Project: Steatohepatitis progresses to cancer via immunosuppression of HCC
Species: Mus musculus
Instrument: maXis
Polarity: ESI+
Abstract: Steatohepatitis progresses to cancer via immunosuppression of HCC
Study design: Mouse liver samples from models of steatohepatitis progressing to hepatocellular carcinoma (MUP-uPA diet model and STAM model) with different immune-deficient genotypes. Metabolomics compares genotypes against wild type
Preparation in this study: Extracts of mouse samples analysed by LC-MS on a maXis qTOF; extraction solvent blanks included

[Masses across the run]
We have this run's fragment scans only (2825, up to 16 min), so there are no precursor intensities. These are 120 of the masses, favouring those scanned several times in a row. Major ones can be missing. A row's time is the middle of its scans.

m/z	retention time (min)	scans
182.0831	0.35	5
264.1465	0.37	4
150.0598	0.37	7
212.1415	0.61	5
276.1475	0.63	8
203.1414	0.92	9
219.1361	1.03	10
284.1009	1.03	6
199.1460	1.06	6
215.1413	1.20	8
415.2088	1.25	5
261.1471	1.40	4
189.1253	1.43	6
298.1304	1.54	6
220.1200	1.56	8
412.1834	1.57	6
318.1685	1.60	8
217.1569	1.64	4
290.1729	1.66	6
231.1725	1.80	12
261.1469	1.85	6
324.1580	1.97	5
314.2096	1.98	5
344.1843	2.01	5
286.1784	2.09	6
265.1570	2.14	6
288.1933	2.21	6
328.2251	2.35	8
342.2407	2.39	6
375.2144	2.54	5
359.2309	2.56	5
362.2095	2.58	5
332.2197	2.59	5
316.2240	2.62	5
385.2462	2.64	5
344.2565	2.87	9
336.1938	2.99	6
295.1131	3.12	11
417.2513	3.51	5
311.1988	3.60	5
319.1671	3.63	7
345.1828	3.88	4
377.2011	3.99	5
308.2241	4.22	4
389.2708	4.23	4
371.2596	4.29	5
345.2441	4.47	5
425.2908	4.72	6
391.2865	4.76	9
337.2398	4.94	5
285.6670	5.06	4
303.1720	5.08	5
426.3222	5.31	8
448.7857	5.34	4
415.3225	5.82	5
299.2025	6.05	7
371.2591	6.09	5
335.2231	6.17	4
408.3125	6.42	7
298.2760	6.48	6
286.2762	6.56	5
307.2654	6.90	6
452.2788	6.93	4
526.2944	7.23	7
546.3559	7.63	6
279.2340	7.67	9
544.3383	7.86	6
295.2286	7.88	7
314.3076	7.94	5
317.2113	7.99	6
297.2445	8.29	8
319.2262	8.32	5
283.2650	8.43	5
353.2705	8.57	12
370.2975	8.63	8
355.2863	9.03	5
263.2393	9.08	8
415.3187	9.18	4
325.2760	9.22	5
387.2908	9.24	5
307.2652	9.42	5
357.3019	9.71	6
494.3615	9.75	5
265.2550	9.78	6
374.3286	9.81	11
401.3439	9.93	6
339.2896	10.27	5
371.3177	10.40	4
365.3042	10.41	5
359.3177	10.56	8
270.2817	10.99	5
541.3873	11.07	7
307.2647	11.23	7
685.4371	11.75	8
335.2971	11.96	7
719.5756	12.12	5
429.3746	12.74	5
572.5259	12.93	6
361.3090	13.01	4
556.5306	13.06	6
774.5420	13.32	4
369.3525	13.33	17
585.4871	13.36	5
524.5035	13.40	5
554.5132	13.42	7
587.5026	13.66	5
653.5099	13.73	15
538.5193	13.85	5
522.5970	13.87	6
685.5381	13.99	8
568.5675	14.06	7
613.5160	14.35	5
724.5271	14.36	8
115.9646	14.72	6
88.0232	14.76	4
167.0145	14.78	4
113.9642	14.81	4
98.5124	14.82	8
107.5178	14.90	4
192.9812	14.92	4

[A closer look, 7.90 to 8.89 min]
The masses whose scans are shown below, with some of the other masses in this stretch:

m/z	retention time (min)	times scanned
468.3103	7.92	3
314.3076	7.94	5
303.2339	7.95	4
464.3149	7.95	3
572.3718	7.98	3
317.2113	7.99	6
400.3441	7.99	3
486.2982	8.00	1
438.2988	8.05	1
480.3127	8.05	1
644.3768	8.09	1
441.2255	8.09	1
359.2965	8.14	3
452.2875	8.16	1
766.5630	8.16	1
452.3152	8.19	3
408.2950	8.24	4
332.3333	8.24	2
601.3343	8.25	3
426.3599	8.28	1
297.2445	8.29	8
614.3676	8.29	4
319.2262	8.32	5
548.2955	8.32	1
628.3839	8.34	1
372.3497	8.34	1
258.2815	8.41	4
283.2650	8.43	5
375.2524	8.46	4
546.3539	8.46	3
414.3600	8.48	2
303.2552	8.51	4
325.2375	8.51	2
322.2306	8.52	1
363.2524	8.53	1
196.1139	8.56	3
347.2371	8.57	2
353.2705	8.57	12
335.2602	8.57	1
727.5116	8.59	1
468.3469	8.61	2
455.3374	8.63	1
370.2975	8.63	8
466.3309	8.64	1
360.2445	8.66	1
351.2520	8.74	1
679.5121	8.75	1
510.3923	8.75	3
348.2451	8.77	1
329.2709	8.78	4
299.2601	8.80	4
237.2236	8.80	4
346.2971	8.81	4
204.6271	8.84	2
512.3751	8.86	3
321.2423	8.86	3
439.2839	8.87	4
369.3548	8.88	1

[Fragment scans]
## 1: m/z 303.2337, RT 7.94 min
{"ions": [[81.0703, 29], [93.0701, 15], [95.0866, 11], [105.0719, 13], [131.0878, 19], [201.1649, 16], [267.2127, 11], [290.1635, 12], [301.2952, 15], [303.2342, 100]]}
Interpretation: Composition C20H31O2+; not identified further. Confidence 0.99.
Fragment ions: m/z 81.0703 C6H9+ | m/z 93.0701 C7H9+ | m/z 95.0866 C7H11+ | m/z 105.0719 C8H9+ | m/z 131.0878 C10H11+ | m/z 201.1649 C15H21+ | m/z 267.2127 C20H27+ | m/z 303.2342 C20H31O2+ (precursor)

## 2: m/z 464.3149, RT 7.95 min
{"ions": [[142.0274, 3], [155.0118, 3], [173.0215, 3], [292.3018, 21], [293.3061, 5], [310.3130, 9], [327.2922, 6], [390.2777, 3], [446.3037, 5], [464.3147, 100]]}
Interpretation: Ion C23H47NO6P+, likely [M+H]+ of C23H46NO6P; structure open. Confidence 0.95. Class: Glycerophospholipids.
Structure candidates for C23H46NO6P [M+H]+, most likely first: 0.14 CCCCCC=CCC=CCCCCCCCCNCCOP(=O)(O)OCC(O)CO (in silico) | 0.86 not listed
Fragment ions: m/z 142.0274 C2H9NO4P+ | m/z 173.0215 C3H10O6P+ | m/z 292.3018 C20H38N+ | m/z 310.3130 C20H40NO+ | m/z 327.2922 C20H39O3+ | m/z 390.2777 C20H41NO4P+ | m/z 446.3037 C23H45NO5P+

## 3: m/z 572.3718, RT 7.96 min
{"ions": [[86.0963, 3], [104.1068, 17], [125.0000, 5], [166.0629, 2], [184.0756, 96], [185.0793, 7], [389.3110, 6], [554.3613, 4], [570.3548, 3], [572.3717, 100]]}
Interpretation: lysophosphatidylcholine; LPC 22:4; C30H54NO7P; [M+H]+. Double-bond position and branching are not determined.
Fragment ions: m/z 104.1068 C5H14NO+ | m/z 125.0000 C2H6O4P+ | m/z 572.3717 C30H55NO7P+ (precursor)

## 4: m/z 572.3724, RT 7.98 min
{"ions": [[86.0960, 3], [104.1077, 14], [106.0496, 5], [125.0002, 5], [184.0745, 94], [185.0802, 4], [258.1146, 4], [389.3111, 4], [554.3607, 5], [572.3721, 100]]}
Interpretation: LPC 22:4, C30H54NO7P, [M+H]+; lysophosphatidylcholine by its class-specific fragments.
Fragment ions: m/z 104.1077 C5H14NO+ | m/z 106.0496 C3H8NO3+ | m/z 125.0002 C2H6O4P+ | m/z 184.0745 C5H15NO4P+ | m/z 258.1146 C15H16NO3+ | m/z 554.3607 C30H53NO6P+ | m/z 572.3721 C30H55NO7P+ (precursor)

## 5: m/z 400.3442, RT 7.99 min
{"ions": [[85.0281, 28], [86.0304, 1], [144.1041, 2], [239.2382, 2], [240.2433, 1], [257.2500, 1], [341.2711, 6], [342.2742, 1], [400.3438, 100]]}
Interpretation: [M+H]+ of CAR 16:0, C23H45NO4 (rule-based lipid annotation).
Fragment ions: m/z 85.0281 C4H5O2+ | m/z 144.1041 C7H14NO2+ | m/z 239.2382 C16H31O+ | m/z 341.2711 C20H37O4+ | m/z 400.3438 C23H46NO4+ (precursor)

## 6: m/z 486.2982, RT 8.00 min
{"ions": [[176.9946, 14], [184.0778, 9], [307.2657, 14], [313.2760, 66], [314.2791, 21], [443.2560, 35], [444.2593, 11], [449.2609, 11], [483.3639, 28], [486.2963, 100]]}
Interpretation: Appears at about the same time as scan 2, and together they fit one molecule, C23H46NO6P, as [M+H]+ there and [M+Na]+ here. Tentatively the lipid LPE O-18:2 (C23H46NO6P, [M+Na]+). A better scan would help confirm this. Confidence 0.54.
Fragment ions: m/z 184.0778 C12H10NO+ | m/z 313.2760 C19H37O3+ | m/z 443.2560 C21H41NaO6P+ | m/z 486.2963 C23H46NNaO6P+ (precursor)

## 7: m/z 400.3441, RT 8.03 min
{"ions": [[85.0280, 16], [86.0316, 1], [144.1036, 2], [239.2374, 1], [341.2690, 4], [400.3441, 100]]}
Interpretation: Lipid: CAR 16:0 (C23H45NO4, [M+H]+).
Fragment ions: m/z 85.0280 C4H5O2+ | m/z 144.1036 C7H14NO2+ | m/z 239.2374 C16H31O+ | m/z 341.2690 C20H37O4+ | m/z 400.3441 C23H46NO4+ (precursor)

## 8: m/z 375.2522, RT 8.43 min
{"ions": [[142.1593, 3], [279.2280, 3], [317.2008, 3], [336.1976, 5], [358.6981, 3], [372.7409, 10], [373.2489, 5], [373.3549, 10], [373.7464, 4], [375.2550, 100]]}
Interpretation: Ion formula probably C21H36NaO4+. A better scan would help confirm this.

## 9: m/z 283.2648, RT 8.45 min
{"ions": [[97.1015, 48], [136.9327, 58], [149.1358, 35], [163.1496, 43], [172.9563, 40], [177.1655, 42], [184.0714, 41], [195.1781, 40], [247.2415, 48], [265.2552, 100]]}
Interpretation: Neutral losses: H2O to 265.2552. Small ions: 97.1015 C7H13+.

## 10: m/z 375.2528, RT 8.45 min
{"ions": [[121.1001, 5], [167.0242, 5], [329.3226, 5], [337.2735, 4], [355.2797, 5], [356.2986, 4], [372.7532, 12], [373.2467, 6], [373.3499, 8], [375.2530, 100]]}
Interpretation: Ion formula probably C21H36NaO4+. A better scan would help confirm this.

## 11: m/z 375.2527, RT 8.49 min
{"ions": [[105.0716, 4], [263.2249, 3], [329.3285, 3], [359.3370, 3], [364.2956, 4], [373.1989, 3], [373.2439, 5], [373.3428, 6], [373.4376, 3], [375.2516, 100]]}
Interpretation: Ion formula probably C21H36NaO4+. A better scan would help confirm this.

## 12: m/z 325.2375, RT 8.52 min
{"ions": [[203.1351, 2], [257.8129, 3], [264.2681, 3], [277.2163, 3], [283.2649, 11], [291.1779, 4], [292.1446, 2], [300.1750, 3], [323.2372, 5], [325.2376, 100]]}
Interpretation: Ion formula probably C17H34NaO4+. Another ion of the same compound would help confirm this.

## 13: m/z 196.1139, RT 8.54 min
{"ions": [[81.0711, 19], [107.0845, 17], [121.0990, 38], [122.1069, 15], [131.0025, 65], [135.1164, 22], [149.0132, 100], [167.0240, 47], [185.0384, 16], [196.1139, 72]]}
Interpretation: Unassigned.

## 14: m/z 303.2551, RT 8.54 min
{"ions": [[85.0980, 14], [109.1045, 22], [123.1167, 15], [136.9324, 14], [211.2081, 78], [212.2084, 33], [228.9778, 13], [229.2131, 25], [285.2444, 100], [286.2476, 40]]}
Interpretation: Tentatively the lipid MG 14:0 (C17H34O4, [M+H]+).

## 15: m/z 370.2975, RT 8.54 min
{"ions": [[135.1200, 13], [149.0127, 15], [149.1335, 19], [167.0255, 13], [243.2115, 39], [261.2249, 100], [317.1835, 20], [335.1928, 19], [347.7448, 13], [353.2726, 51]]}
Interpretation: Ion formula probably C21H40NO4+. A better scan would help confirm this. Confidence 0.81.
Fragment ions: m/z 149.1335 C11H17+ | m/z 243.2115 C18H27+ | m/z 261.2249 C18H29O+ | m/z 353.2726 C21H37O4+

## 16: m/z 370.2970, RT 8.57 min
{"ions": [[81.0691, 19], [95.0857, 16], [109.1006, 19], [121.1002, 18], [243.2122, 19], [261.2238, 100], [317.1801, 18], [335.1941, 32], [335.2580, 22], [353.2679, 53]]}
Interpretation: Probably MG 18:3, C21H36O4, as [M+NH4]+. Confidence 0.83.
Fragment ions: m/z 81.0691 C6H9+ | m/z 95.0857 C7H11+ | m/z 109.1006 C8H13+ | m/z 121.1002 C9H13+ | m/z 243.2122 C18H27+ | m/z 261.2238 C18H29O+ | m/z 335.2580 C21H35O3+ | m/z 353.2679 C21H37O4+

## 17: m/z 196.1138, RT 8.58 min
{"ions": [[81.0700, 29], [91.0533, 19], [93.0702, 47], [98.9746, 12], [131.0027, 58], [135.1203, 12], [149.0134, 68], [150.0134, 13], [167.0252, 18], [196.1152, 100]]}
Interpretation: Unknown.

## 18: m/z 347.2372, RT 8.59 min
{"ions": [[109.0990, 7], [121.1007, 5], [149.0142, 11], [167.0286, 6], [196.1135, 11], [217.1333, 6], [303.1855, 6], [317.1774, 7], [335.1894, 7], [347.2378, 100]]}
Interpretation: No confident match or formula.

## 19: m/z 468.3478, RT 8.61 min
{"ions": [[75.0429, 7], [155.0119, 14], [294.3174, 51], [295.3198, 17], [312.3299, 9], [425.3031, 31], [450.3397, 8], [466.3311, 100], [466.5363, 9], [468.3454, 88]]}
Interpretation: Composition C23H51NO6P+; not identified further.

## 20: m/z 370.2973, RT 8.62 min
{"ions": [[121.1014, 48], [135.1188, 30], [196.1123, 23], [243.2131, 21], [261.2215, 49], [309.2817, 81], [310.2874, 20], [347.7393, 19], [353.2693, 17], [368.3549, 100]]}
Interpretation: Composition C21H40NO4+; not identified further. Confidence 1.00.
Fragment ions: m/z 121.1014 C9H13+ | m/z 135.1188 C10H15+ | m/z 243.2131 C18H27+ | m/z 261.2215 C18H29O+ | m/z 309.2817 C20H37O2+ | m/z 353.2693 C21H37O4+

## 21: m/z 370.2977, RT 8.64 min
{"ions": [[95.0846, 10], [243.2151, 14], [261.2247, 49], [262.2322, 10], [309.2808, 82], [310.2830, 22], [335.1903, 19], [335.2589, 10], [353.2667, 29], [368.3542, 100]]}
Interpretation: Composition C21H40NO4+; not identified further. Confidence 1.00.
Fragment ions: m/z 95.0846 C7H11+ | m/z 261.2247 C18H29O+ | m/z 309.2808 C20H37O2+ | m/z 335.2589 C21H35O3+ | m/z 353.2667 C21H37O4+

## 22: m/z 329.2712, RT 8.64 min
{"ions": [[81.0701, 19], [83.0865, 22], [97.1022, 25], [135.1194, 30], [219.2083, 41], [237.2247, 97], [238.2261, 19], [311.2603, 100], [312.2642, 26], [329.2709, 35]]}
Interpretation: Probably MG 16:1, C19H36O4, as [M+H]+. Confidence 0.75.
Fragment ions: m/z 81.0701 C6H9+ | m/z 83.0865 C6H11+ | m/z 97.1022 C7H13+ | m/z 135.1194 C10H15+ | m/z 237.2247 C16H29O+ | m/z 311.2603 C19H35O3+ | m/z 329.2709 C19H37O4+ (precursor)

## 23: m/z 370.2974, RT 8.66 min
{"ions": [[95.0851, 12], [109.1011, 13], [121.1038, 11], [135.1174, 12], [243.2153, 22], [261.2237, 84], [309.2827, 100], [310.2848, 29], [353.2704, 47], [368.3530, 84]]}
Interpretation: Probably MG 18:3, C21H36O4, as [M+NH4]+. Confidence 0.77.
Fragment ions: m/z 95.0851 C7H11+ | m/z 109.1011 C8H13+ | m/z 135.1174 C10H15+ | m/z 261.2237 C18H29O+ | m/z 309.2827 C20H37O2+ | m/z 353.2704 C21H37O4+

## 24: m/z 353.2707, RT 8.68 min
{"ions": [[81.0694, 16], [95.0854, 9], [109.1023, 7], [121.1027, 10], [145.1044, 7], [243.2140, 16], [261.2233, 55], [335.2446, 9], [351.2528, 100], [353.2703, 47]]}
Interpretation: Appears at about the same time as scan 16, and together they fit one molecule, C21H36O4, as [M+NH4]+ there and [M+H]+ here. So this ion is probably C21H37O4+.

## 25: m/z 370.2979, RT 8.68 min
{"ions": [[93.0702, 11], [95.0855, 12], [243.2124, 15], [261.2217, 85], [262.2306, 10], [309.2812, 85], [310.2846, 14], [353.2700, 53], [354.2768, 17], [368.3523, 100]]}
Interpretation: Composition C21H40NO4+; not identified further. Confidence 1.00.
Fragment ions: m/z 93.0702 C7H9+ | m/z 95.0855 C7H11+ | m/z 243.2124 C18H27+ | m/z 261.2217 C18H29O+ | m/z 309.2812 C20H37O2+ | m/z 353.2700 C21H37O4+

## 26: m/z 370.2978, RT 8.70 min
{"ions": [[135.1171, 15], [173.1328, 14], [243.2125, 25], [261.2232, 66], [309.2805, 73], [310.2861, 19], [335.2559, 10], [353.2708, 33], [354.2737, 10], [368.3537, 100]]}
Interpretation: Composition C21H40NO4+; not identified further. Confidence 1.00.
Fragment ions: m/z 135.1171 C10H15+ | m/z 173.1328 C13H17+ | m/z 243.2125 C18H27+ | m/z 261.2232 C18H29O+ | m/z 309.2805 C20H37O2+ | m/z 353.2708 C21H37O4+

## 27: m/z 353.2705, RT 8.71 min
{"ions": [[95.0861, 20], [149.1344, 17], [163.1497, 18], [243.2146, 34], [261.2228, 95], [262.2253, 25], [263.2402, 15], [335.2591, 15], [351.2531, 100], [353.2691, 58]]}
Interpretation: Comes out with scan 16, and the two masses fit one molecule, C21H36O4, as [M+NH4]+ there and [M+H]+ here. That would make the ion C21H37O4+.
Fragment ions: m/z 95.0861 C7H11+ | m/z 149.1344 C11H17+ | m/z 163.1497 C12H19+ | m/z 243.2146 C18H27+ | m/z 261.2228 C18H29O+ | m/z 263.2402 C18H31O+ | m/z 335.2591 C21H35O3+ | m/z 353.2691 C21H37O4+ (precursor)

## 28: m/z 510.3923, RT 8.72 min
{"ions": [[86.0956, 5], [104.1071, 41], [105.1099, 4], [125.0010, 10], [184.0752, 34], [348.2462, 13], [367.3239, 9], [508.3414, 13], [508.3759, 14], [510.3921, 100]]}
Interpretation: Tentatively the lipid LPC O-18:0 (C26H56NO6P, [M+H]+). Confidence 0.59.
Fragment ions: m/z 86.0956 C5H12N+ | m/z 104.1071 C5H14NO+ | m/z 125.0010 C2H6O4P+ | m/z 367.3239 C23H43O3+ | m/z 510.3921 C26H57NO6P+ (precursor)

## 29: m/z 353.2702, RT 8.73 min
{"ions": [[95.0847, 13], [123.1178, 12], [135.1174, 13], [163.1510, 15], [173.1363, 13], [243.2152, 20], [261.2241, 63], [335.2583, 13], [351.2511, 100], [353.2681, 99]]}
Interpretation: Elutes with scan 16, and together they fit one molecule, C21H36O4, as [M+NH4]+ there and [M+H]+ here. That would make the ion C21H37O4+.

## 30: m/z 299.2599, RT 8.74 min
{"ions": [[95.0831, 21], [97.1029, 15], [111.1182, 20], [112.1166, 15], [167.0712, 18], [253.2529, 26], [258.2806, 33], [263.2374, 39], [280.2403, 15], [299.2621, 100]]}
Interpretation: Ion formula probably C18H35O3+.

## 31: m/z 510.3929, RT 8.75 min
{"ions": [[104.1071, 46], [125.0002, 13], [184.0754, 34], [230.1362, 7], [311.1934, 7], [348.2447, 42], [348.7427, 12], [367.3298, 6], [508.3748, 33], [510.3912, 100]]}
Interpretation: Tentatively the lipid LPC O-18:0 (C26H56NO6P, [M+H]+). Confidence 0.61.
Fragment ions: m/z 104.1071 C5H14NO+ | m/z 125.0002 C2H6O4P+ | m/z 510.3912 C26H57NO6P+ (precursor)

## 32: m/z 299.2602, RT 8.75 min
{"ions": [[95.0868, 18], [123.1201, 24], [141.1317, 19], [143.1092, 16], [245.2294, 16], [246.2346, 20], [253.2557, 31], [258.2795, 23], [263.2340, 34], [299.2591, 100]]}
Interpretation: Ion formula probably C18H35O3+.

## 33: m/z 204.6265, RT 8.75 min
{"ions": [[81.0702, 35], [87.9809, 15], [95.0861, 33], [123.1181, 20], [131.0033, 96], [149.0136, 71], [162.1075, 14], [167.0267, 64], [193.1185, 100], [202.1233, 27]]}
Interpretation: No confident match or formula.

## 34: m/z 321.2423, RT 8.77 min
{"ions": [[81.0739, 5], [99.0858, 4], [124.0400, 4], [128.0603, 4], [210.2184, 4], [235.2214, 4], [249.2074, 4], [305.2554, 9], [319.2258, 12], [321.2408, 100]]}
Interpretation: Composition C20H33O3+; not identified further. A better scan would help confirm this.

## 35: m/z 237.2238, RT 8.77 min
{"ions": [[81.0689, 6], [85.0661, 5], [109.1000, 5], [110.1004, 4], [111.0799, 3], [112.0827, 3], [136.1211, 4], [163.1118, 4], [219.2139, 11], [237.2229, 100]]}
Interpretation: Ion formula probably C16H29O+. Confidence 0.86.
Fragment ions: m/z 81.0689 C6H9+ | m/z 85.0661 C5H9O+ | m/z 109.1000 C8H13+ | m/z 111.0799 C7H11O+ | m/z 219.2139 C16H27+ | m/z 237.2229 C16H29O+ (precursor)

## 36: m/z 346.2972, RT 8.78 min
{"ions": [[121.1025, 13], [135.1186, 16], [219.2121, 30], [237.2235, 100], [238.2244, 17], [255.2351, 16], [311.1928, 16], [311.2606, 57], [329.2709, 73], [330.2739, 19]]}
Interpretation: Comes out with scan 22, and the two masses fit one molecule, C19H36O4, as [M+H]+ there and [M+NH4]+ here. Probably MG 16:1, C19H36O4, as [M+NH4]+. Confidence 0.78.
Fragment ions: m/z 121.1025 C9H13+ | m/z 135.1186 C10H15+ | m/z 219.2121 C16H27+ | m/z 237.2235 C16H29O+ | m/z 255.2351 C16H31O2+ | m/z 311.2606 C19H35O3+ | m/z 329.2709 C19H37O4+

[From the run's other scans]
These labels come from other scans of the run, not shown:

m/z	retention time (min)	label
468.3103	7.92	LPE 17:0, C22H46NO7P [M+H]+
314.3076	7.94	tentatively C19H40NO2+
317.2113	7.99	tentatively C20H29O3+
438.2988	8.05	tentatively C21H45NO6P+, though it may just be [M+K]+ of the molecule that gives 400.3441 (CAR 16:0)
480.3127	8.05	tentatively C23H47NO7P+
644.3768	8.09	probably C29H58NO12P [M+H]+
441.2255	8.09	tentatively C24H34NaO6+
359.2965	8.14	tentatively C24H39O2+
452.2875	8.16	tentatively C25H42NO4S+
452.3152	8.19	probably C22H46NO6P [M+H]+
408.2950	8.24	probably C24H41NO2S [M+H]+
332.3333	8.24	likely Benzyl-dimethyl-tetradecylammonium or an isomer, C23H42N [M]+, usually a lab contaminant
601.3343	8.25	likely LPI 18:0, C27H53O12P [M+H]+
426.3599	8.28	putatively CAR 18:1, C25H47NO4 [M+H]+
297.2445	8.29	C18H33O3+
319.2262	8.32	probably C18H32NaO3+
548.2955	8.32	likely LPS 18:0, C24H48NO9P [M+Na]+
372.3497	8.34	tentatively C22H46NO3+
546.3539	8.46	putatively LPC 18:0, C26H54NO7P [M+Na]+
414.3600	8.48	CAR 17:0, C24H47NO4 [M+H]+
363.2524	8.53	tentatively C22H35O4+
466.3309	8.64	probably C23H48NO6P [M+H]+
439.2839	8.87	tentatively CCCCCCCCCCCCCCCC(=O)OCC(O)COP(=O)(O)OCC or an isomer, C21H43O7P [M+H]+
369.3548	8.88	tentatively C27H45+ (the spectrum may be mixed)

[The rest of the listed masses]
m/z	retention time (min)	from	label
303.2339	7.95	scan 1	C20H31O2+
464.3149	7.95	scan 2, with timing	probably [M+H]+ of the molecule that gives 486.2982 (tentatively LPE O-18:2)
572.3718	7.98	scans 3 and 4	LPC 22:4, C30H54NO7P [M+H]+
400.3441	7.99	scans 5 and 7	CAR 16:0, C23H45NO4 [M+H]+
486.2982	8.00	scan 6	tentatively LPE O-18:2, C23H46NO6P [M+Na]+
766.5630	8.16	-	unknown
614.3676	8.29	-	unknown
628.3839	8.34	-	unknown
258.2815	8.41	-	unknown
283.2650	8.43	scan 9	unknown
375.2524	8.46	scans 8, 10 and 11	tentatively C21H36NaO4+
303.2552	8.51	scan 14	tentatively MG 14:0, C17H34O4 [M+H]+
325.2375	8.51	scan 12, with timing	probably [M+Na]+ of the molecule that gives 303.2552 (tentatively MG 14:0)
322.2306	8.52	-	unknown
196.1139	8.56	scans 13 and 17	unknown
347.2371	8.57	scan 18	unknown
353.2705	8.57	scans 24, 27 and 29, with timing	probably [M+H]+ of the molecule that gives 370.2975 (likely MG 18:3)
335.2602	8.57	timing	probably [M+H-H2O]+ of the molecule that gives 370.2975 (likely MG 18:3)
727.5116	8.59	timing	probably [2M+Na]+ of the molecule that gives 370.2975 (likely MG 18:3)
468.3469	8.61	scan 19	probably C23H51NO6P+
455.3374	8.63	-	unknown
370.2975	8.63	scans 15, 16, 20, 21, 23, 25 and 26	likely MG 18:3, C21H36O4 [M+NH4]+
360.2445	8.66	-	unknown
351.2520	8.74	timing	probably [M+Na]+ of the molecule that gives 329.2709 (likely MG 16:1)
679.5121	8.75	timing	probably [2M+Na]+ of the molecule that gives 329.2709 (likely MG 16:1)
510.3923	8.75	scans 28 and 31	tentatively LPC O-18:0, C26H56NO6P [M+H]+
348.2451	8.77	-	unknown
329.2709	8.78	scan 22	likely MG 16:1, C19H36O4 [M+H]+
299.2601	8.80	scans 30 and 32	tentatively C18H35O3+
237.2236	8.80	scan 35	tentatively C16H29O+
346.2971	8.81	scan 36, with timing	probably [M+NH4]+ of the molecule that gives 329.2709 (likely MG 16:1)
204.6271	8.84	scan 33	unknown
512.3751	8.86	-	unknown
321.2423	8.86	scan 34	probably C20H33O3+

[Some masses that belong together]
- At 8.00 min, 2 masses probably come from one molecule, tentatively LPE O-18:2 (C23H46NO6P): 486.2982 [M+Na]+ and 464.3149 [M+H]+.
- At 8.51 min, 2 masses probably come from one molecule, tentatively MG 14:0 (C17H34O4): 303.2552 [M+H]+ and 325.2375 [M+Na]+.
- At 8.63 min, 4 masses probably come from one molecule, likely MG 18:3 (C21H36O4): 370.2975 [M+NH4]+, 353.2705 [M+H]+, 335.2602 [M+H-H2O]+ and 727.5116 [2M+Na]+.
- At 8.78 min, 4 masses probably come from one molecule, likely MG 16:1 (C19H36O4): 329.2709 [M+H]+, 351.2520 [M+Na]+, 346.2971 [M+NH4]+ and 679.5121 [2M+Na]+.